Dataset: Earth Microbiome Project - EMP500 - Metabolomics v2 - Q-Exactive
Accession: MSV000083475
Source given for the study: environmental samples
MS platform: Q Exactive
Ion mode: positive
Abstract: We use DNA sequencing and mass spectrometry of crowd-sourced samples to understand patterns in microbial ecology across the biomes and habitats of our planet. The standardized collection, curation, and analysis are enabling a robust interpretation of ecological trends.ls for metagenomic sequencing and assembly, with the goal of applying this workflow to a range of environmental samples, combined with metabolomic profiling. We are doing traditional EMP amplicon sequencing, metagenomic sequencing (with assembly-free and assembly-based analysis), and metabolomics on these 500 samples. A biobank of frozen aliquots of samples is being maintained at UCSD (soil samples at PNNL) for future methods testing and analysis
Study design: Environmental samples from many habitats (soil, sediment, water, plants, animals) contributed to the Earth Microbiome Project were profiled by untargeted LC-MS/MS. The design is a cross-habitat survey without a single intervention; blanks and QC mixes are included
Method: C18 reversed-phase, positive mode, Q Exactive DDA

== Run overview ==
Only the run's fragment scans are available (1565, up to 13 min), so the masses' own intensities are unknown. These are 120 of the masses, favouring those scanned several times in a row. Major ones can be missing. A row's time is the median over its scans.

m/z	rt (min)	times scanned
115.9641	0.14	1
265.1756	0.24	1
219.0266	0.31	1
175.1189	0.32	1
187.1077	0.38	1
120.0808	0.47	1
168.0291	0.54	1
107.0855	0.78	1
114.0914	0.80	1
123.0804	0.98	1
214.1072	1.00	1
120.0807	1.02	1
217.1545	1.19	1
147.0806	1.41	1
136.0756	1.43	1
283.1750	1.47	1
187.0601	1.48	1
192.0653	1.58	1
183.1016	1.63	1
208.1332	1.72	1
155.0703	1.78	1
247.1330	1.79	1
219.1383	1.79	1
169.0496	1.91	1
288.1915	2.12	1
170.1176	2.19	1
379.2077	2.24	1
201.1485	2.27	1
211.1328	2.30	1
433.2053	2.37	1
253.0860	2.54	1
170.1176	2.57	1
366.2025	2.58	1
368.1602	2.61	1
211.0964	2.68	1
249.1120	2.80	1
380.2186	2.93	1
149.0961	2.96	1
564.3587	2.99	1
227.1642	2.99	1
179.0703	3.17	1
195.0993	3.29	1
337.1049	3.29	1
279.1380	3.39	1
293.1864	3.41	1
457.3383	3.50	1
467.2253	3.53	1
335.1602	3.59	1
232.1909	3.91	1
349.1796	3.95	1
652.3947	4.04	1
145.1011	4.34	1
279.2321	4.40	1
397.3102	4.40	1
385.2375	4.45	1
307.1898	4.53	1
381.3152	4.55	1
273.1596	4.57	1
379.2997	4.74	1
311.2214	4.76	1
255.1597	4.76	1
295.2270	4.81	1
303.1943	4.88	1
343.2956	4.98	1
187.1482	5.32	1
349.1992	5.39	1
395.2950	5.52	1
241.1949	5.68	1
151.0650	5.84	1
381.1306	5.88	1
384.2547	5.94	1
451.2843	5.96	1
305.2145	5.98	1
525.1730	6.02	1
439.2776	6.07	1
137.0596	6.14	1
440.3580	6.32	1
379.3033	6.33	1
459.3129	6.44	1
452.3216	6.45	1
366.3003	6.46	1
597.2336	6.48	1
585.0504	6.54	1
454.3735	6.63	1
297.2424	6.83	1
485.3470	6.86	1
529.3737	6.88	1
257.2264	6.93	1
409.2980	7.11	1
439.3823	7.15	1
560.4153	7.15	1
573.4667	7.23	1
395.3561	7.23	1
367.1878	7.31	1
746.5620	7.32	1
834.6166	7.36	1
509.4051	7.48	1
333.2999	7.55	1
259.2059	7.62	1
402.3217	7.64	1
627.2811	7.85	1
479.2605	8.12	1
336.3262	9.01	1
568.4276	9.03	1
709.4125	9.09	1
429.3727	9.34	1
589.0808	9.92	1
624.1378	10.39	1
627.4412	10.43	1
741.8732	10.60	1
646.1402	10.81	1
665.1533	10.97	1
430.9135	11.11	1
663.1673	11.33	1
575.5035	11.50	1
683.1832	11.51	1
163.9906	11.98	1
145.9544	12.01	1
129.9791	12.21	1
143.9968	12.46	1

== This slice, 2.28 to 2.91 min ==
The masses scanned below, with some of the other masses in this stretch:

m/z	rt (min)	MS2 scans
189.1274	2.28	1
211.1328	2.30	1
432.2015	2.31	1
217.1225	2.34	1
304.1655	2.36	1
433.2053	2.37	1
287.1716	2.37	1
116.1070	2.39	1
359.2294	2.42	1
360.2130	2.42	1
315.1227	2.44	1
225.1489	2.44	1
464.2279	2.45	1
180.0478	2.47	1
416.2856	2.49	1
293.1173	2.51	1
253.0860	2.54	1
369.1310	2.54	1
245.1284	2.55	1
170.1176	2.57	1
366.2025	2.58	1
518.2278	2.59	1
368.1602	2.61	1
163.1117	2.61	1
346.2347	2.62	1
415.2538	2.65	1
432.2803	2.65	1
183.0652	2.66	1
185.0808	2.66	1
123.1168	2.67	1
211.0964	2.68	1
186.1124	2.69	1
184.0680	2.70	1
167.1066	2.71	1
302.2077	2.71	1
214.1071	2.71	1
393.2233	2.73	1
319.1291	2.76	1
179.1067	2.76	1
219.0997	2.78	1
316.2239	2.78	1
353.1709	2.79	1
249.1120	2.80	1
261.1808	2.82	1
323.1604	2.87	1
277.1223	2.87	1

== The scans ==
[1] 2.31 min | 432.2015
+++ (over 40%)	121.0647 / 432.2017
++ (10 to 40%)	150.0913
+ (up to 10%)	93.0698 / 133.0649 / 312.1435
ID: Ion formula probably C23H30NO7+.
Peak assignments:
  121.0647 C8H9O+
  150.0913 C9H12NO+
  312.1435 C15H22NO6+
  432.2017 C23H30NO7+ (precursor)

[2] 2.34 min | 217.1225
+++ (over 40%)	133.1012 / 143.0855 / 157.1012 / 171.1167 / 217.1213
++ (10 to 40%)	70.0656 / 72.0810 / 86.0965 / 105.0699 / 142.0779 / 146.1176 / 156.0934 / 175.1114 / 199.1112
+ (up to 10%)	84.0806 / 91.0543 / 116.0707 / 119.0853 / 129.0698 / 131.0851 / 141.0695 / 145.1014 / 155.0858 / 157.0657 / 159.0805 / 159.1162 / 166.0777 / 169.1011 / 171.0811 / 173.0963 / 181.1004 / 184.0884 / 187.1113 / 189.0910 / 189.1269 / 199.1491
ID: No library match. No formula scored well. Neutral losses: H2O to 199.1112, C2H2O to 175.1114, CH2O2 to 171.1167, C2H4O2 to 157.1012. Small ions: 171.1167 C13H15+, 157.1012 C12H13+, 145.1014 C11H13+, 143.0855 C11H11+, 133.1012 C10H13+, 131.0851 C10H11+, 129.0698 C10H9+, 119.0853 C9H11+, 105.0699 C8H9+, 86.0965 C5H12N+, 84.0806 C5H10N+, 72.0810 C4H10N+, 70.0656 C4H8N+. Commonly read as 86.0965 (leucine or isoleucine immonium), though other structures fit.

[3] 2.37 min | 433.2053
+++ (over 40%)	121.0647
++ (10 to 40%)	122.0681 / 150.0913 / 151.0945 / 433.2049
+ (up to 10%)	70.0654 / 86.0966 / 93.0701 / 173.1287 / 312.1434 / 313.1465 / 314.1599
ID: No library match. No formula scored well. Small ions: 150.0913 C9H12NO+, 121.0647 C8H9O+, 86.0966 C5H12N+.

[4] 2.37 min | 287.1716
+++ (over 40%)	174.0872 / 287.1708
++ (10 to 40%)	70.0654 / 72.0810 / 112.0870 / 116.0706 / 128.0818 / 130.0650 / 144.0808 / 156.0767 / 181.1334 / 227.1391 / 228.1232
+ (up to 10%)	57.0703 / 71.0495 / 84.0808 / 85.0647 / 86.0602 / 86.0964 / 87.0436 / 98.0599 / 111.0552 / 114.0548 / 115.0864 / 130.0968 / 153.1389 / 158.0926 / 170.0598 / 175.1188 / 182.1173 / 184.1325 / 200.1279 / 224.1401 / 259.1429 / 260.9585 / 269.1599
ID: C12H23N4O4+; most likely C12H22N4O4 as [M+H]+. No structure assigned. Likely class: Carboxylic acids and derivatives.
Peak assignments:
  57.0703 C4H9+
  70.0654 C4H8N+
  71.0495 C4H7O+
  72.0810 C4H10N+
  84.0808 C5H10N+
  85.0647 C5H9O+
  86.0602 C4H8NO+
  86.0964 C5H12N+
  87.0436 C4H7O2+
  98.0599 C5H8NO+
  111.0552 C5H7N2O+
  112.0870 C5H10N3+
  115.0864 C5H11N2O+
  116.0706 C5H10NO2+
  128.0818 C5H10N3O+
  130.0650 C9H8N+
  130.0968 C5H12N3O+
  144.0808 C10H10N+
  153.1389 C9H17N2+
  156.0767 C6H10N3O2+
  158.0926 C6H12N3O2+
  174.0872 C6H12N3O3+
  175.1188 C6H15N4O2+
  181.1334 C10H17N2O+
  182.1173 C10H16NO2+
  184.1325 C10H18NO2+
  224.1401 C11H18N3O2+ loss of CH5NO2
  227.1391 C11H19N2O3+ loss of CH4N2O
  228.1232 C11H18NO4+ loss of CH5N3
  269.1599 C12H21N4O3+ loss of H2O
  287.1708 C12H23N4O4+ (precursor)

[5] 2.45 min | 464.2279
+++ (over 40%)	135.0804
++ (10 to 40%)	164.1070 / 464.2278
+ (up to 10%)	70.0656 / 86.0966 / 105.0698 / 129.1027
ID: Ion formula probably C24H34NO8+.
Peak assignments:
  135.0804 C9H11O+
  164.1070 C10H14NO+
  464.2278 C24H34NO8+ (precursor)

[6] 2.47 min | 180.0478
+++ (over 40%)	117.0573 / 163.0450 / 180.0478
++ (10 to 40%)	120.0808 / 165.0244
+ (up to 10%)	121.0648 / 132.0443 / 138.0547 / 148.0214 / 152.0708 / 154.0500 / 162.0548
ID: C9H10NOS+; most likely C9H9NOS as [M+H]+. No structure assigned.
Chance of each structure for C9H9NOS [M+H]+:
  3-methylsulfinyl-1H-indole, CS(=O)c1c[nH]c2ccccc12 0.20
  none of these 0.80
Peak assignments:
  117.0573 C8H7N+•
  120.0808 C8H10N+ loss of COS
  132.0443 C8H6NO+ loss of CH4S
  148.0214 C8H6NS+ loss of CH4O
  163.0450 C9H9NS+•
  165.0244 C8H7NOS+•
  180.0478 C9H10NOS+ (precursor)

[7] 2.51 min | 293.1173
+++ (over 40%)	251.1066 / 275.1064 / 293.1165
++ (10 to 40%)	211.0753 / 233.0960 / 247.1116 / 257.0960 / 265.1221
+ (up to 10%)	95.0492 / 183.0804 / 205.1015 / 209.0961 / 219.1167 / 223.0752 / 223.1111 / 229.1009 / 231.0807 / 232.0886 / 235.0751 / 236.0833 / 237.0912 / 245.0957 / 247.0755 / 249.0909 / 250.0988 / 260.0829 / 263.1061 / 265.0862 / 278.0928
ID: The ion is C19H17O3+.
Peak assignments:
  95.0492 C6H7O+
  209.0961 C15H13O+ loss of C4H4O2
  211.0753 C14H11O2+ loss of C5H6O
  223.0752 C15H11O2+ loss of C4H6O
  229.1009 C18H13+ loss of CH2O2 + H2O
  233.0960 C17H13O+ loss of C2H4O2
  235.0751 C16H11O2+ loss of C3H6O
  237.0912 C16H13O2+ loss of C3H4O
  247.1116 C18H15O+ loss of CH2O2
  249.0909 C17H13O2+ loss of C2H4O
  251.1066 C17H15O2+ loss of C2H2O
  257.0960 C19H13O+ loss of 2 H2O
  265.1221 C18H17O2+ loss of CO
  275.1064 C19H15O2+ loss of H2O
  293.1165 C19H17O3+ (precursor)

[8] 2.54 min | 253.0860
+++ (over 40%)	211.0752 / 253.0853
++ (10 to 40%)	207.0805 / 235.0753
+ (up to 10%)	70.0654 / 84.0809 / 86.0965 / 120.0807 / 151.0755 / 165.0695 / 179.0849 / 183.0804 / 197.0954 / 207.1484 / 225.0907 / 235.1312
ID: The ion is C16H13O3+.
Peak assignments:
  179.0849 C14H11+ loss of C2H2O3
  183.0804 C13H11O+ loss of C3H2O2
  207.0805 C15H11O+ loss of CH2O2
  211.0752 C14H11O2+ loss of C2H2O
  225.0907 C15H13O2+ loss of CO
  235.0753 C16H11O2+ loss of H2O
  253.0853 C16H13O3+ (precursor)

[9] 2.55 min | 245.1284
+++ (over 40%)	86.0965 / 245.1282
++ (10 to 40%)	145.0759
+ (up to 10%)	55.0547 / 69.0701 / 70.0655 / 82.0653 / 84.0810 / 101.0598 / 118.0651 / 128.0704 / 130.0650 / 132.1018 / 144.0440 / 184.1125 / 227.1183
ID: The ion is C14H17N2O2+.
Peak assignments:
  55.0547 C4H7+
  70.0655 C4H8N+
  82.0653 C5H8N+
  86.0965 C5H12N+
  101.0598 C5H9O2+
  118.0651 C8H8N+
  130.0650 C9H8N+
  144.0440 C9H6NO+
  145.0759 C9H9N2+
  227.1183 C14H15N2O+ loss of H2O
  245.1282 C14H17N2O2+ (precursor)

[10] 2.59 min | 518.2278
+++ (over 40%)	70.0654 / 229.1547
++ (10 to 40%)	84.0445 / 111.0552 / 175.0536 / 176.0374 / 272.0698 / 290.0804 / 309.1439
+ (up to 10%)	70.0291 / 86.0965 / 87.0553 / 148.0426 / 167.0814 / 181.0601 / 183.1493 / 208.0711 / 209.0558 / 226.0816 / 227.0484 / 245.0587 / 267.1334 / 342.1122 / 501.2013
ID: C21H36N5O8S+; most likely C21H35N5O8S as [M+H]+. No structure assigned.
Peak assignments:
  70.0654 C4H8N+
  84.0445 C4H6NO+
  86.0965 C5H12N+
  87.0553 C3H7N2O+
  111.0552 C5H7N2O+
  148.0426 C5H10NO2S+
  176.0374 C6H10NO3S+
  208.0711 C9H10N3O3+
  226.0816 C9H12N3O4+
  229.1547 C11H21N2O3+
  290.0804 C10H16N3O5S+
  309.1439 C15H21N2O5+
  501.2013 C21H33N4O8S+ loss of NH3

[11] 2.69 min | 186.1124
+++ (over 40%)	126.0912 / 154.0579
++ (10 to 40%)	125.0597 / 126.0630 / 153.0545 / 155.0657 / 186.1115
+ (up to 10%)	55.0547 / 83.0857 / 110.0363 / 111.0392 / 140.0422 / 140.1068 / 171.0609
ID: The ion is C9H16NO3+. A better scan would help confirm this. Some main peaks are unassigned, so the spectrum may be mixed.

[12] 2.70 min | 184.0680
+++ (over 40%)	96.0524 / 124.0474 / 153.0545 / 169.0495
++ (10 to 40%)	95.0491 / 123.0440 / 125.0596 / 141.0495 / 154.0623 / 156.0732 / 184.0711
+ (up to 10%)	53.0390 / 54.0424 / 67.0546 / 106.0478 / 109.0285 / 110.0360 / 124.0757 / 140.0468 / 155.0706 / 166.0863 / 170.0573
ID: C9H11O4+; most likely C9H10O4 as [M+H]+. No structure assigned. The selected precursor is its M+1 isotope peak.

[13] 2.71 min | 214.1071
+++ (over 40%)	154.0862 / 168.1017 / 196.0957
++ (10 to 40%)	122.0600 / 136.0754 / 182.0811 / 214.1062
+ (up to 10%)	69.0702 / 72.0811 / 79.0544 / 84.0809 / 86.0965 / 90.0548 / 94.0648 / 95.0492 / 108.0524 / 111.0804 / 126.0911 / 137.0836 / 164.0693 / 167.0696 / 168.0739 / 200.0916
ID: C10H16NO4+; most likely C10H15NO4 as [M+H]+. No structure assigned.
Peak assignments:
  69.0702 C5H9+
  79.0544 C6H7+
  90.0548 C3H8NO2+
  94.0648 C6H8N+
  122.0600 C7H8NO+ loss of C3H8O3
  136.0754 C8H10NO+ loss of C2H6O3
  154.0862 C8H12NO2+ loss of C2H4O2
  168.1017 C9H14NO2+ loss of CH2O2
  182.0811 C9H12NO3+ loss of CH4O
  200.0916 C9H14NO4+ loss of CH2
  214.1062 C10H16NO4+ (precursor)

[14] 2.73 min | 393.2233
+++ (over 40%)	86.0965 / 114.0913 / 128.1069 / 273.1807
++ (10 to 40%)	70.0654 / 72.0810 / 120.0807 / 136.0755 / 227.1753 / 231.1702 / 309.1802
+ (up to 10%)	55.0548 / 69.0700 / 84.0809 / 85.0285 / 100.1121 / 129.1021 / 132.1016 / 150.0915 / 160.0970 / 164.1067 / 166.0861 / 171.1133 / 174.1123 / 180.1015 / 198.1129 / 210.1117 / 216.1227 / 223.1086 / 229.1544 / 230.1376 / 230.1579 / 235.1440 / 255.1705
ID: C17H33N2O8+; most likely C17H32N2O8 as [M+H]+. No structure assigned. Likely class: Carboxylic acids and derivatives.
Peak assignments:
  70.0654 C4H8N+
  72.0810 C4H10N+
  84.0809 C5H10N+
  85.0285 C4H5O2+
  86.0965 C5H12N+
  100.1121 C6H14N+
  114.0913 C6H12NO+
  120.0807 C8H10N+
  128.1069 C7H14NO+
  132.1016 C6H14NO2+
  136.0755 C8H10NO+
  150.0915 C9H12NO+
  160.0970 C7H14NO3+
  164.1067 C10H14NO+
  166.0861 C9H12NO2+
  174.1123 C8H16NO3+
  216.1227 C10H18NO4+
  227.1753 C12H23N2O2+
  231.1702 C11H23N2O3+
  255.1705 C13H23N2O3+
  273.1807 C13H25N2O4+
  309.1802 C16H25N2O4+

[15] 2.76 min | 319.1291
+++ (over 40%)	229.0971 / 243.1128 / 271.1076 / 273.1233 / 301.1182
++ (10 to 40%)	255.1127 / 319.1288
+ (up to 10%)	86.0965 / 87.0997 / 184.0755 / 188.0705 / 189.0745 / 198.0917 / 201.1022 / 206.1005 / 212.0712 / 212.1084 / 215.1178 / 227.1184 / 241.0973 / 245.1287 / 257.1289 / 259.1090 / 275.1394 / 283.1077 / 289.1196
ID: C16H19N2O5+; most likely C16H18N2O5 as [M+H]+. No structure assigned.
Peak assignments:
  86.0965 C5H12N+
  201.1022 C12H13N2O+
  215.1178 C13H15N2O+
  229.0971 C13H13N2O2+ loss of C3H6O3
  241.0973 C14H13N2O2+ loss of C2H6O3
  243.1128 C14H15N2O2+ loss of C2H4O3
  255.1127 C15H15N2O2+ loss of CH2O2 + H2O
  271.1076 C15H15N2O3+ loss of CH4O2
  273.1233 C15H17N2O3+ loss of CH2O2
  275.1394 C15H19N2O3+ loss of CO2
  283.1077 C16H15N2O3+ loss of 2 H2O
  301.1182 C16H17N2O4+ loss of H2O
  319.1288 C16H19N2O5+ (precursor)

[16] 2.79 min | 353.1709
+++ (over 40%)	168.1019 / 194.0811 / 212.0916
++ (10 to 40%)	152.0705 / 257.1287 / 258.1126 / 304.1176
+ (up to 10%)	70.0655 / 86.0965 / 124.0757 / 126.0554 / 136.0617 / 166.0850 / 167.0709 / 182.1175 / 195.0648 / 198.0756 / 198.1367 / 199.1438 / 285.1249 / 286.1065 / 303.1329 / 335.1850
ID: Ion formula probably C17H25N2O6+.
Peak assignments:
  124.0757 C7H10NO+
  126.0554 C6H8NO2+
  152.0705 C8H10NO2+
  168.1019 C9H14NO2+
  182.1175 C10H16NO2+
  194.0811 C10H12NO3+
  199.1438 C10H19N2O2+
  212.0916 C10H14NO4+
  257.1287 C15H17N2O2+
  258.1126 C15H16NO3+
  304.1176 C16H18NO5+

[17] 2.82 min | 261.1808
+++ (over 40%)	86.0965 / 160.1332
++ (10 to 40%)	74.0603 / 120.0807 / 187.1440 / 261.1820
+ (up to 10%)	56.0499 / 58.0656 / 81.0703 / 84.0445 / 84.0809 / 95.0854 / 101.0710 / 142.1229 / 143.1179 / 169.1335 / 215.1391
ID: C12H25N2O4+; most likely C12H24N2O4 as [M+H]+. No structure assigned. Likely class: Carboxylic acids and derivatives.
Chance of each structure for C12H24N2O4 [M+H]+:
  CCOC(=O)C(NC(=O)C(N)C(C)O)C(C)CC (in silico) 0.19
  none of these 0.81
Peak assignments:
  56.0499 C3H6N+
  58.0656 C3H8N+
  74.0603 C3H8NO+
  84.0445 C4H6NO+
  86.0965 C5H12N+
  95.0854 C7H11+
  101.0710 C4H9N2O+
  120.0807 C8H10N+
  160.1332 C8H18NO2+
  187.1440 C9H19N2O2+ loss of C3H6O2
  261.1820 C12H25N2O4+ (precursor)

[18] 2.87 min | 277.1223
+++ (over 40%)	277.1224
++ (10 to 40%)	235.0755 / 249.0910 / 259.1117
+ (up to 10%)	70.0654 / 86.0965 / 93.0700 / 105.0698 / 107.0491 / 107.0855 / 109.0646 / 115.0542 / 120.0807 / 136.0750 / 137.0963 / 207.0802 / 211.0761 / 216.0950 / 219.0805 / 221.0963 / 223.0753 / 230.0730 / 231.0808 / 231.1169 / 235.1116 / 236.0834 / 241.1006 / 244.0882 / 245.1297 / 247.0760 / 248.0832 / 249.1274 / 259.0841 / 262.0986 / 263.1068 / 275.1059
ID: Precursor ion composition C19H17O2+; no structure assigned.
Peak assignments:
  93.0700 C7H9+
  107.0491 C7H7O+
  109.0646 C7H9O+
  207.0802 C15H11O+ loss of C4H6O
  211.0761 C14H11O2+ loss of C5H6
  219.0805 C16H11O+ loss of C3H6O
  221.0963 C16H13O+ loss of C3H4O
  223.0753 C15H11O2+ loss of C4H6
  231.0808 C17H11O+ loss of C2H6O
  231.1169 C18H15+ loss of CH2O2
  235.0755 C16H11O2+ loss of C3H6
  235.1116 C17H15O+ loss of C2H2O
  236.0834 C16H12O2+•
  241.1006 C19H13+ loss of 2 H2O
  244.0882 C18H12O+•
  247.0760 C17H11O2+ loss of C2H6
  248.0832 C17H12O2+•
  249.0910 C17H13O2+ loss of C2H4
  249.1274 C18H17O+ loss of CO
  259.1117 C19H15O+ loss of H2O
  262.0986 C18H14O2+•
  263.1068 C18H15O2+ loss of CH2
  277.1224 C19H17O2+ (precursor)

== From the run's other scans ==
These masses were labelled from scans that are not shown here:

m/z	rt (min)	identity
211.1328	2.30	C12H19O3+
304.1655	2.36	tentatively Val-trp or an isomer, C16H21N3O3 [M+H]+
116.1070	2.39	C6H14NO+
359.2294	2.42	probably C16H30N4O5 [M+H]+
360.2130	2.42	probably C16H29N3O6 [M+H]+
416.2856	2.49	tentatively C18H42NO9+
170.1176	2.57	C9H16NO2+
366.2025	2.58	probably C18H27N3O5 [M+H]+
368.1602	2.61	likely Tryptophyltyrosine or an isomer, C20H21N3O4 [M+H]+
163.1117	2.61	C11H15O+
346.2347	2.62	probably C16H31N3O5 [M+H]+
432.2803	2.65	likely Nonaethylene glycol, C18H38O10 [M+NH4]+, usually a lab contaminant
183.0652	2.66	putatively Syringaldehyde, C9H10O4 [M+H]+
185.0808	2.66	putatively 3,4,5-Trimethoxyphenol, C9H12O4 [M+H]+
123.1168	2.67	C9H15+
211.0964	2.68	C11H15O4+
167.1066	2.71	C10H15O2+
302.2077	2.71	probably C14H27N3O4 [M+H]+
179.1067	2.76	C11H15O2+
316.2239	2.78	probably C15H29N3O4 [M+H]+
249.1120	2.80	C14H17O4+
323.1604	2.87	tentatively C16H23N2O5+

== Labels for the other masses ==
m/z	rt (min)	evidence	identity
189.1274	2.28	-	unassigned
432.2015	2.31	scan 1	tentatively C23H30NO7+
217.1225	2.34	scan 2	unassigned
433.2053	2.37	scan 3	unassigned
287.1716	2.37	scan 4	probably C12H22N4O4 [M+H]+
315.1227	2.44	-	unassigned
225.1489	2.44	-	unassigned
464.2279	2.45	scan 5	tentatively C24H34NO8+
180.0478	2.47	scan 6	probably C9H9NOS [M+H]+
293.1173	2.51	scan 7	C19H17O3+
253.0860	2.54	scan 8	C16H13O3+
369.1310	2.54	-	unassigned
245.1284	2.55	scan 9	C14H17N2O2+
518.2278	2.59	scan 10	probably C21H35N5O8S [M+H]+
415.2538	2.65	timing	probably [M+H]+ of the molecule that gives 432.2803 (likely Nonaethylene glycol), usually a lab contaminant
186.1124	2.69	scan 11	probably C9H16NO3+ (the spectrum may be mixed)
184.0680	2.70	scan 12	perhaps an isotope peak of C9H11O4+
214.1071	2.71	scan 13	probably C10H15NO4 [M+H]+
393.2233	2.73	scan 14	probably C17H32N2O8 [M+H]+
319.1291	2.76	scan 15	probably C16H18N2O5 [M+H]+
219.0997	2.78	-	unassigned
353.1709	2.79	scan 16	tentatively C17H25N2O6+
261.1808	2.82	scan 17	probably C12H24N2O4 [M+H]+
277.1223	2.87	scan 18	C19H17O2+

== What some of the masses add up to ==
- At 2.65 min, 2 masses probably come from one molecule, likely Nonaethylene glycol (C18H38O10), usually a lab contaminant: 432.2803 [M+NH4]+ and 415.2538 [M+H]+.